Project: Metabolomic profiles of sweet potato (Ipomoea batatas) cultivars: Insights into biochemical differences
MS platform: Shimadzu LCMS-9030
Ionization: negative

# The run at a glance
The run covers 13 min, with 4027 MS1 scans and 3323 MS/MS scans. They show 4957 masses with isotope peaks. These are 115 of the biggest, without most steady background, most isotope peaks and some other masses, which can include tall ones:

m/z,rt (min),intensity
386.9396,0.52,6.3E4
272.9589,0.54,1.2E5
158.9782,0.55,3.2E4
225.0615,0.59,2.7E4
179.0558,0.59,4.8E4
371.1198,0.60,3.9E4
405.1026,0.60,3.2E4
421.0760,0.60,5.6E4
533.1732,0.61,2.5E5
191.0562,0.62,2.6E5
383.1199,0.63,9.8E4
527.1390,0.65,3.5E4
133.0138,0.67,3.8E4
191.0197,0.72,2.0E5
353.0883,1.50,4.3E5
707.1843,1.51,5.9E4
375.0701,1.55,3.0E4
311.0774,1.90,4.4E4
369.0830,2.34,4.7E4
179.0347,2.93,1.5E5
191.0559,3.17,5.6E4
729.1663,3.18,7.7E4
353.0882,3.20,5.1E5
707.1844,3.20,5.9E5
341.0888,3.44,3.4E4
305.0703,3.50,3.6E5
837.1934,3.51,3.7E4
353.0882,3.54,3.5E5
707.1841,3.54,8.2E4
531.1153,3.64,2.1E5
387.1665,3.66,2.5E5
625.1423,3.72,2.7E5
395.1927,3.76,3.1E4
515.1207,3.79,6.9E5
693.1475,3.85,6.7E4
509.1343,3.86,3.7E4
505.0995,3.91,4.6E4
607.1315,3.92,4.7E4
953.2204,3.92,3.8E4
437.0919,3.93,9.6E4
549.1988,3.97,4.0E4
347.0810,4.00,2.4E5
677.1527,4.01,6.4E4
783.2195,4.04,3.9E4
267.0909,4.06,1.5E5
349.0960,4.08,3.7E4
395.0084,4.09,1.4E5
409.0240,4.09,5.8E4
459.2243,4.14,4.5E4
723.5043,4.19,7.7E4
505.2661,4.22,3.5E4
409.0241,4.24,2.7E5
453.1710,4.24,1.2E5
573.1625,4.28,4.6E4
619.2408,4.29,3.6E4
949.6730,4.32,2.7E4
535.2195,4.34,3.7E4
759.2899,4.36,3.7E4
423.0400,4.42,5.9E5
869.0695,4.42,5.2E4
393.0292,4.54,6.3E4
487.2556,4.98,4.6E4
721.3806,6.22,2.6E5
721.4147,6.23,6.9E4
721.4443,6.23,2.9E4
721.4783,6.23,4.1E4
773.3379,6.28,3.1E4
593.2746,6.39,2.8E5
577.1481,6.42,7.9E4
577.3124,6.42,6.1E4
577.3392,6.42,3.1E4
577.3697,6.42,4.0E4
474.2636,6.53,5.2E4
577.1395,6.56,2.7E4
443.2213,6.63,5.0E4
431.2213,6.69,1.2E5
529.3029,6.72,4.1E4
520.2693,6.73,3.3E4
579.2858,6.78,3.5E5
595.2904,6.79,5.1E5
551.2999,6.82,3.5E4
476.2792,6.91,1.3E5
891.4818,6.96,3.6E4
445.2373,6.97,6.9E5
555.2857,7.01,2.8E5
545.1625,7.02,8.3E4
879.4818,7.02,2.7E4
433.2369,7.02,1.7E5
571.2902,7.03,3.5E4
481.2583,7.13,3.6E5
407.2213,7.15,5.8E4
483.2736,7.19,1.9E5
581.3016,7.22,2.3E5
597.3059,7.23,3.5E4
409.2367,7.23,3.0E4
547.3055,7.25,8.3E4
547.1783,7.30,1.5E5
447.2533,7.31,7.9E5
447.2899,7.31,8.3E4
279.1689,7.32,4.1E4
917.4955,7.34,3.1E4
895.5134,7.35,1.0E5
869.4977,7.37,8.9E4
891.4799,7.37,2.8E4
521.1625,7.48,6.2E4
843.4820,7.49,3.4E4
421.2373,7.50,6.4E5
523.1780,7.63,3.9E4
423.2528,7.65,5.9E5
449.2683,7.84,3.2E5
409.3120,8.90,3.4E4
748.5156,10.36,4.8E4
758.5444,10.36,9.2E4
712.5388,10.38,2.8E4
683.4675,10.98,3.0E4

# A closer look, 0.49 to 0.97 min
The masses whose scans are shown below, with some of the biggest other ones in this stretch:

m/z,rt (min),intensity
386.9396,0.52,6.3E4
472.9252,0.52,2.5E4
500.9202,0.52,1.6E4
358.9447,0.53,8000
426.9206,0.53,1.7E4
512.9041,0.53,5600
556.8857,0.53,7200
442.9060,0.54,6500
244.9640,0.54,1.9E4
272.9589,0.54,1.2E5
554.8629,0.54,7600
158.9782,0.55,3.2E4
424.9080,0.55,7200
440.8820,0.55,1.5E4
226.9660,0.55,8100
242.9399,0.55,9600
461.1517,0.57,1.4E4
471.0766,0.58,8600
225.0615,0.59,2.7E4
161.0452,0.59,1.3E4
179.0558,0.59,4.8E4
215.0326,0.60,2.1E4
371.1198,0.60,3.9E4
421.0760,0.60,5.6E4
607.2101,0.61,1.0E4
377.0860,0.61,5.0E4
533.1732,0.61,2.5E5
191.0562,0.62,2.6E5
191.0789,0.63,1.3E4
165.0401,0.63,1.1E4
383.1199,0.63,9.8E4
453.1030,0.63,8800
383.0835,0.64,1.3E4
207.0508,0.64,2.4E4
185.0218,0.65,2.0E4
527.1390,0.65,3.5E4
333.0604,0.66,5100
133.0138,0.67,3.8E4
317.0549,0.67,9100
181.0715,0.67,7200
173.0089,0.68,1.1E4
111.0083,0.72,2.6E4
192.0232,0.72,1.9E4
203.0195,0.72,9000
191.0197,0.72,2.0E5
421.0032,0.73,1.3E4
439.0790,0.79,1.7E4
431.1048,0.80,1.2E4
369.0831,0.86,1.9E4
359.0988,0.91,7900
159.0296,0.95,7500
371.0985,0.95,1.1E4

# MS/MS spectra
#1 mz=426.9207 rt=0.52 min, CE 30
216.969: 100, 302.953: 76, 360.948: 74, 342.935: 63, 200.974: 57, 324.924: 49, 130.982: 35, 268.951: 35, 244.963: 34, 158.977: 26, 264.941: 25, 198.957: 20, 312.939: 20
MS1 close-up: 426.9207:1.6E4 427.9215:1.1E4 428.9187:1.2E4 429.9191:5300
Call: Reads as inorganic or metal-containing ion. Confidence 0.80.

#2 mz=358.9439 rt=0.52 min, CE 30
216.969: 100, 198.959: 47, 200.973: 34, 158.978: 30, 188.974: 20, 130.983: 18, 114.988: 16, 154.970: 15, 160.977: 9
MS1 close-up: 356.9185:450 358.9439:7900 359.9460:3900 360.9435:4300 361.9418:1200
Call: Reads as inorganic or metal-containing ion. Confidence 0.80.

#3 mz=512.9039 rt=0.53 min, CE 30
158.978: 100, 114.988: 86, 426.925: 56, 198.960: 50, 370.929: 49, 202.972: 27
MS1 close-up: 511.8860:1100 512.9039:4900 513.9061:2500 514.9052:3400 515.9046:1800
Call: Reads as inorganic or metal-containing ion. Confidence 0.80.

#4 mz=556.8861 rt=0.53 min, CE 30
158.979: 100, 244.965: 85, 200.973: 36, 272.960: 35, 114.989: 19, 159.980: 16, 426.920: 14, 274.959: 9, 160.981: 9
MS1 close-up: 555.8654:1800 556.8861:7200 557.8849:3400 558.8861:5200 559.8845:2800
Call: Reads as inorganic or metal-containing ion. Confidence 0.80.

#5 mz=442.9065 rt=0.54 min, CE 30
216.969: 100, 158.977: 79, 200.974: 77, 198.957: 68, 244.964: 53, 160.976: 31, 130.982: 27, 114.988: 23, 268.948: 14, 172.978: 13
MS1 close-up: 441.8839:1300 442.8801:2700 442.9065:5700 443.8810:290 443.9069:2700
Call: Reads as inorganic or metal-containing ion. Confidence 0.80.

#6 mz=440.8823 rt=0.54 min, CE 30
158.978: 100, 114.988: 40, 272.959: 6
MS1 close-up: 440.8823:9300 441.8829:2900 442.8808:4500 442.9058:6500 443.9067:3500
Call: Reads as inorganic or metal-containing ion. This scan alone may not settle the call. Confidence 0.78.

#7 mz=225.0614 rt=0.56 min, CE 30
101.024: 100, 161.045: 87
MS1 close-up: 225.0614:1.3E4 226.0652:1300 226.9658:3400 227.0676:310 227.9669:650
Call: Best ion formula, uncertain: C7H13O8-. This ion alone may not settle the call. Confidence 0.69.
Peak assignments: m/z 101.024 C4H5O3- (C3H8O5 lost); m/z 161.045 C6H9O5- (CH2O2 + H2O lost)

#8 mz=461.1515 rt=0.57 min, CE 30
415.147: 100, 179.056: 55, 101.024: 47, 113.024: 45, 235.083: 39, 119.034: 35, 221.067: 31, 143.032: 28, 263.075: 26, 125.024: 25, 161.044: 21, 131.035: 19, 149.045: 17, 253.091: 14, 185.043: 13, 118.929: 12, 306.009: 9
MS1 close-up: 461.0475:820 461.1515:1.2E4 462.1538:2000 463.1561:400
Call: Composition C16H29O15-; not identified further. Confidence 1.00.
Peak assignments: m/z 101.024 C4H5O3-; m/z 113.024 C5H5O3-; m/z 119.034 C4H7O4-; m/z 125.024 C6H5O3-; m/z 131.035 C5H7O4-; m/z 149.045 C5H9O5-; m/z 179.056 C6H11O6-; m/z 221.067 C8H13O7-; m/z 235.083 C9H15O7-; m/z 415.147 C15H27O13- (CH2O2 lost)

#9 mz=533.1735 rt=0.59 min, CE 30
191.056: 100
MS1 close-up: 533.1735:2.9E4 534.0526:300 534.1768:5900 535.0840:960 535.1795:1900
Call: Best ion formula, uncertain: C19H33O17-. This scan alone may not settle the call. Confidence 0.72.
Peak assignments: m/z 191.056 C7H11O6-

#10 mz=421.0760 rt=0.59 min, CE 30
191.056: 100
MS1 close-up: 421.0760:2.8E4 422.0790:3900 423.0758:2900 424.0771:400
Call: Composition C17H18NaO11-; not identified further. This ion alone may not settle the call. Confidence 0.95.
Peak assignments: m/z 191.056 C7H11O6-

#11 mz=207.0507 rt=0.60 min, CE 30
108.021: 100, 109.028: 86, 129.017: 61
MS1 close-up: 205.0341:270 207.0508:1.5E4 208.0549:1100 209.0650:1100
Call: Composition C7H11O7-; not identified further. This scan alone may not settle the call. Confidence 0.92.
Peak assignments: m/z 108.021 C6H4O2-•; m/z 109.028 C6H5O2-

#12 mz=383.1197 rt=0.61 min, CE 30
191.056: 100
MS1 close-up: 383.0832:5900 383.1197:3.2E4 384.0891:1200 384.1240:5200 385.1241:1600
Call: Composition C14H23O12-; not identified further. Confidence 0.99.
Peak assignments: m/z 191.056 C7H11O6- (C7H12O6 lost)

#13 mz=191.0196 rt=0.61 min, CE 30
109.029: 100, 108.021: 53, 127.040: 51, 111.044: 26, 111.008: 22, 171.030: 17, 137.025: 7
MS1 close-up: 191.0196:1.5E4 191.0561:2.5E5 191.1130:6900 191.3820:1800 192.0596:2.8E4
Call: Best ion formula, uncertain: C6H7O7-. The spectrum may be mixed.

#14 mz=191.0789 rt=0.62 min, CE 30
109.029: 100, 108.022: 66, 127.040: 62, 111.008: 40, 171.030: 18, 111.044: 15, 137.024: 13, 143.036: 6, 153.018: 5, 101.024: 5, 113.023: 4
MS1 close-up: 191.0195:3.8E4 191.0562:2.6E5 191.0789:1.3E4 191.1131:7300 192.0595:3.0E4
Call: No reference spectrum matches. Formula: undetermined. The spectrum may be mixed.

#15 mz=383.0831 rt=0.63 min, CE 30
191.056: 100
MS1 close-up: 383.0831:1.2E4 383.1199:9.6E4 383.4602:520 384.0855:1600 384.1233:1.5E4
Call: Best ion formula, uncertain: C13H19O13-. Confidence 0.65. The spectrum may be mixed.
Peak assignments: m/z 191.056 C7H11O6- (C6H8O7 lost)

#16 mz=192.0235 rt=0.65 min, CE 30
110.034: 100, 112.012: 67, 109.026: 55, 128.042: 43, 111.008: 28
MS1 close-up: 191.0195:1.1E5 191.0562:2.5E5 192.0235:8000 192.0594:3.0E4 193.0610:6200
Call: Composition C6H7O7-; not identified further. The selected precursor is its M+1 isotope peak. The spectrum may be mixed.

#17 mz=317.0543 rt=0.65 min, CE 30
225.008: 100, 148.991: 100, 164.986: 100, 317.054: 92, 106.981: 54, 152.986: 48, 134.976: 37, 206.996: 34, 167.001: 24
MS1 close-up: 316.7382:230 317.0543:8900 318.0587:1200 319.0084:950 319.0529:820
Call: Ion C9H17O10S-, likely [M-H]- of C9H18O10S; structure open. Confidence 0.72.
Possible structures for C9H18O10S [M-H]- (probability): O=S(=O)(O)CC1OC(OCC(O)CO)C(O)C(O)C1O 35%; O=S(=O)(O)CC1OC(OC(CO)CO)C(O)C(O)C1O 25%; none of these 40%
Peak assignments: m/z 106.981 C2H3O3S-; m/z 134.976 C3H3O4S- (C6H14O6 lost); m/z 148.991 C4H5O4S- (C5H12O6 lost); m/z 152.986 C3H5O5S- (C6H12O5 lost); m/z 164.986 C4H5O5S- (C5H12O5 lost); m/z 167.001 C4H7O5S- (C5H10O5 lost); m/z 206.996 C6H7O6S-; m/z 225.008 C6H9O7S- (C3H8O3 lost); m/z 317.054 C9H17O10S- (precursor)

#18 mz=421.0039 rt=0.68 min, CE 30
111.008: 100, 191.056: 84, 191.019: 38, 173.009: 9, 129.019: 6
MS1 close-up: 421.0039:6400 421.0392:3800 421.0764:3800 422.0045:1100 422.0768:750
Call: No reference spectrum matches. Ranked ion formulas (unconfirmed): C10H14O16P- 0.54. The first would be C10H15O16P as [M-H]-. If C10H14O16P-: fragments: 191.056 C7H11O6-, 191.019 C6H7O7-, 173.009 C6H5O6-, 129.019 C5H5O4-, 111.008 C5H3O3-. The spectrum may be mixed.

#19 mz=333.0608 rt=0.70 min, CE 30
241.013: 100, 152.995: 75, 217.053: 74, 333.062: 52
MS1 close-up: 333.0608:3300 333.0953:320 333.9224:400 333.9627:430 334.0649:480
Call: Best ion formula, uncertain: C16H13O8-. This scan alone may not settle the call.

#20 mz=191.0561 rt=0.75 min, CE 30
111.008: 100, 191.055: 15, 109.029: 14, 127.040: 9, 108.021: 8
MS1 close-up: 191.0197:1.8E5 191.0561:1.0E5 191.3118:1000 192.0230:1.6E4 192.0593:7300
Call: Comes out with scan 9, whose fragments include this mass, so it may be a piece broken off in the ion source. Without that clue: Tentatively Quinic acid, O=C(O)C1(O)CC(O)C(O)C(O)C1 (C7H12O6, [M-H]-). Confidence 0.56. The spectrum may be mixed.
Possible structures for C7H12O6 [M-H]- (probability): Quinic acid, O=C(O)C1(O)CC(O)C(O)C(O)C1 56%; none of these 44%
Peak assignments: m/z 109.029 C6H5O2-; m/z 111.008 C5H3O3-; m/z 127.040 C6H7O3- (CH2O2 + H2O lost); m/z 191.055 C7H11O6- (precursor)

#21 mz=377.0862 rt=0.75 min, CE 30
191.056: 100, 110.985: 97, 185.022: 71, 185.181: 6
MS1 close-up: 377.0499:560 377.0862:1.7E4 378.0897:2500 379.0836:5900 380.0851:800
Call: Best ion formula, uncertain: C11H22O12P-. This scan alone may not settle the call. Confidence 0.70.
Peak assignments: m/z 110.985 CH4O4P-; m/z 185.022 C4H10O6P- (C7H12O6 lost); m/z 191.056 C7H11O6- (C4H11O6P lost)

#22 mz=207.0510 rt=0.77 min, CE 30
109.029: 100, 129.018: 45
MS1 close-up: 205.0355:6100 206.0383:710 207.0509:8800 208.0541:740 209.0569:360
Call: Composition C7H11O7-; not identified further. This scan alone may not settle the call. Confidence 0.90.
Peak assignments: m/z 109.029 C6H5O2-; m/z 129.018 C5H5O4- (C2H6O3 lost)

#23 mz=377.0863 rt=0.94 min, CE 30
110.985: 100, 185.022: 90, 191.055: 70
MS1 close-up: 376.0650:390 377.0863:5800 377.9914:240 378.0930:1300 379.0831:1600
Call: Best ion formula, uncertain: C11H22O12P-. This scan alone may not settle the call. Confidence 0.83.
Peak assignments: m/z 110.985 CH4O4P-; m/z 185.022 C4H10O6P- (C7H12O6 lost); m/z 191.055 C7H11O6- (C4H11O6P lost)

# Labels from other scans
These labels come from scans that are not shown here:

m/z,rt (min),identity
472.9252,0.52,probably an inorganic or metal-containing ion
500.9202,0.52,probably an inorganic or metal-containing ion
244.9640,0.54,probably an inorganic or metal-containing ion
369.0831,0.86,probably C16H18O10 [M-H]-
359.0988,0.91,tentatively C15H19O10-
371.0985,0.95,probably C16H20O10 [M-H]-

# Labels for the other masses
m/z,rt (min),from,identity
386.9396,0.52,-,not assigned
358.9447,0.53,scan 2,probably an inorganic or metal-containing ion
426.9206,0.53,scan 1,probably an inorganic or metal-containing ion
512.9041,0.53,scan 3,probably an inorganic or metal-containing ion
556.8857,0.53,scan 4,probably an inorganic or metal-containing ion
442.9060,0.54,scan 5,probably an inorganic or metal-containing ion
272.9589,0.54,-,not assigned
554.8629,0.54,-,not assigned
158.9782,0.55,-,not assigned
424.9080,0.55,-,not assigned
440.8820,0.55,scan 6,probably an inorganic or metal-containing ion
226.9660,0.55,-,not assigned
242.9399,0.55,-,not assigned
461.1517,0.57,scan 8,C16H29O15-
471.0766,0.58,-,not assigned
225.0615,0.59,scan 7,"tentatively C7H13O8-, which with 179.0558, 215.0326 and 161.0452 fits [M+HCOO]- of C6H12O6"
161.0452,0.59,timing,probably [M-H-H2O]- of the molecule that gives 225.0615 (tentatively C6H12O6)
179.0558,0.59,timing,probably [M-H]- of the molecule that gives 225.0615 (tentatively C6H12O6)
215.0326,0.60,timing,probably [M+Cl]- of the molecule that gives 225.0615 (tentatively C6H12O6)
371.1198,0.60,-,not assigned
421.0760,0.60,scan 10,probably C17H18NaO11-
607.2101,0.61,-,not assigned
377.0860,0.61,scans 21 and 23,tentatively C11H22O12P-
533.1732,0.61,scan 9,tentatively C19H33O17-
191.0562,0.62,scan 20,"tentatively Quinic acid, C7H12O6 [M-H]- (the spectrum may be mixed)"
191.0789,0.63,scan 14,not assigned
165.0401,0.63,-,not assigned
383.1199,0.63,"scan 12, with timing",probably [2M-H]- of the molecule that gives 191.0562 (tentatively Quinic acid)
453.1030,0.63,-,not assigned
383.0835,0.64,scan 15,tentatively C13H19O13- (the spectrum may be mixed)
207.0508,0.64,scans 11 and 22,probably C7H11O7-
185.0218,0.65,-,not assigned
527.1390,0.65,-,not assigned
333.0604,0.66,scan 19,tentatively C16H13O8-
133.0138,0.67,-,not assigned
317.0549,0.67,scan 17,probably C9H18O10S [M-H]-
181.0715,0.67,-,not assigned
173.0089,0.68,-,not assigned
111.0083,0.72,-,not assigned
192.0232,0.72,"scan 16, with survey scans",probably an isotope peak of 191.0197
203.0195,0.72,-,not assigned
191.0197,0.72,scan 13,tentatively C6H7O7- (the spectrum may be mixed)
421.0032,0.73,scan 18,not assigned
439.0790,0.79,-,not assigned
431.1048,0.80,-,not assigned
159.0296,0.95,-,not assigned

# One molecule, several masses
- At 0.59 min, 4 masses probably come from one molecule, C6H12O6: 225.0615 [M+HCOO]-, 179.0558 [M-H]-, 215.0326 [M+Cl]- and 161.0452 [M-H-H2O]-.
- At 0.62 min, 2 masses probably come from one molecule, tentatively Quinic acid (C7H12O6): 191.0562 [M-H]- and 383.1199 [2M-H]-.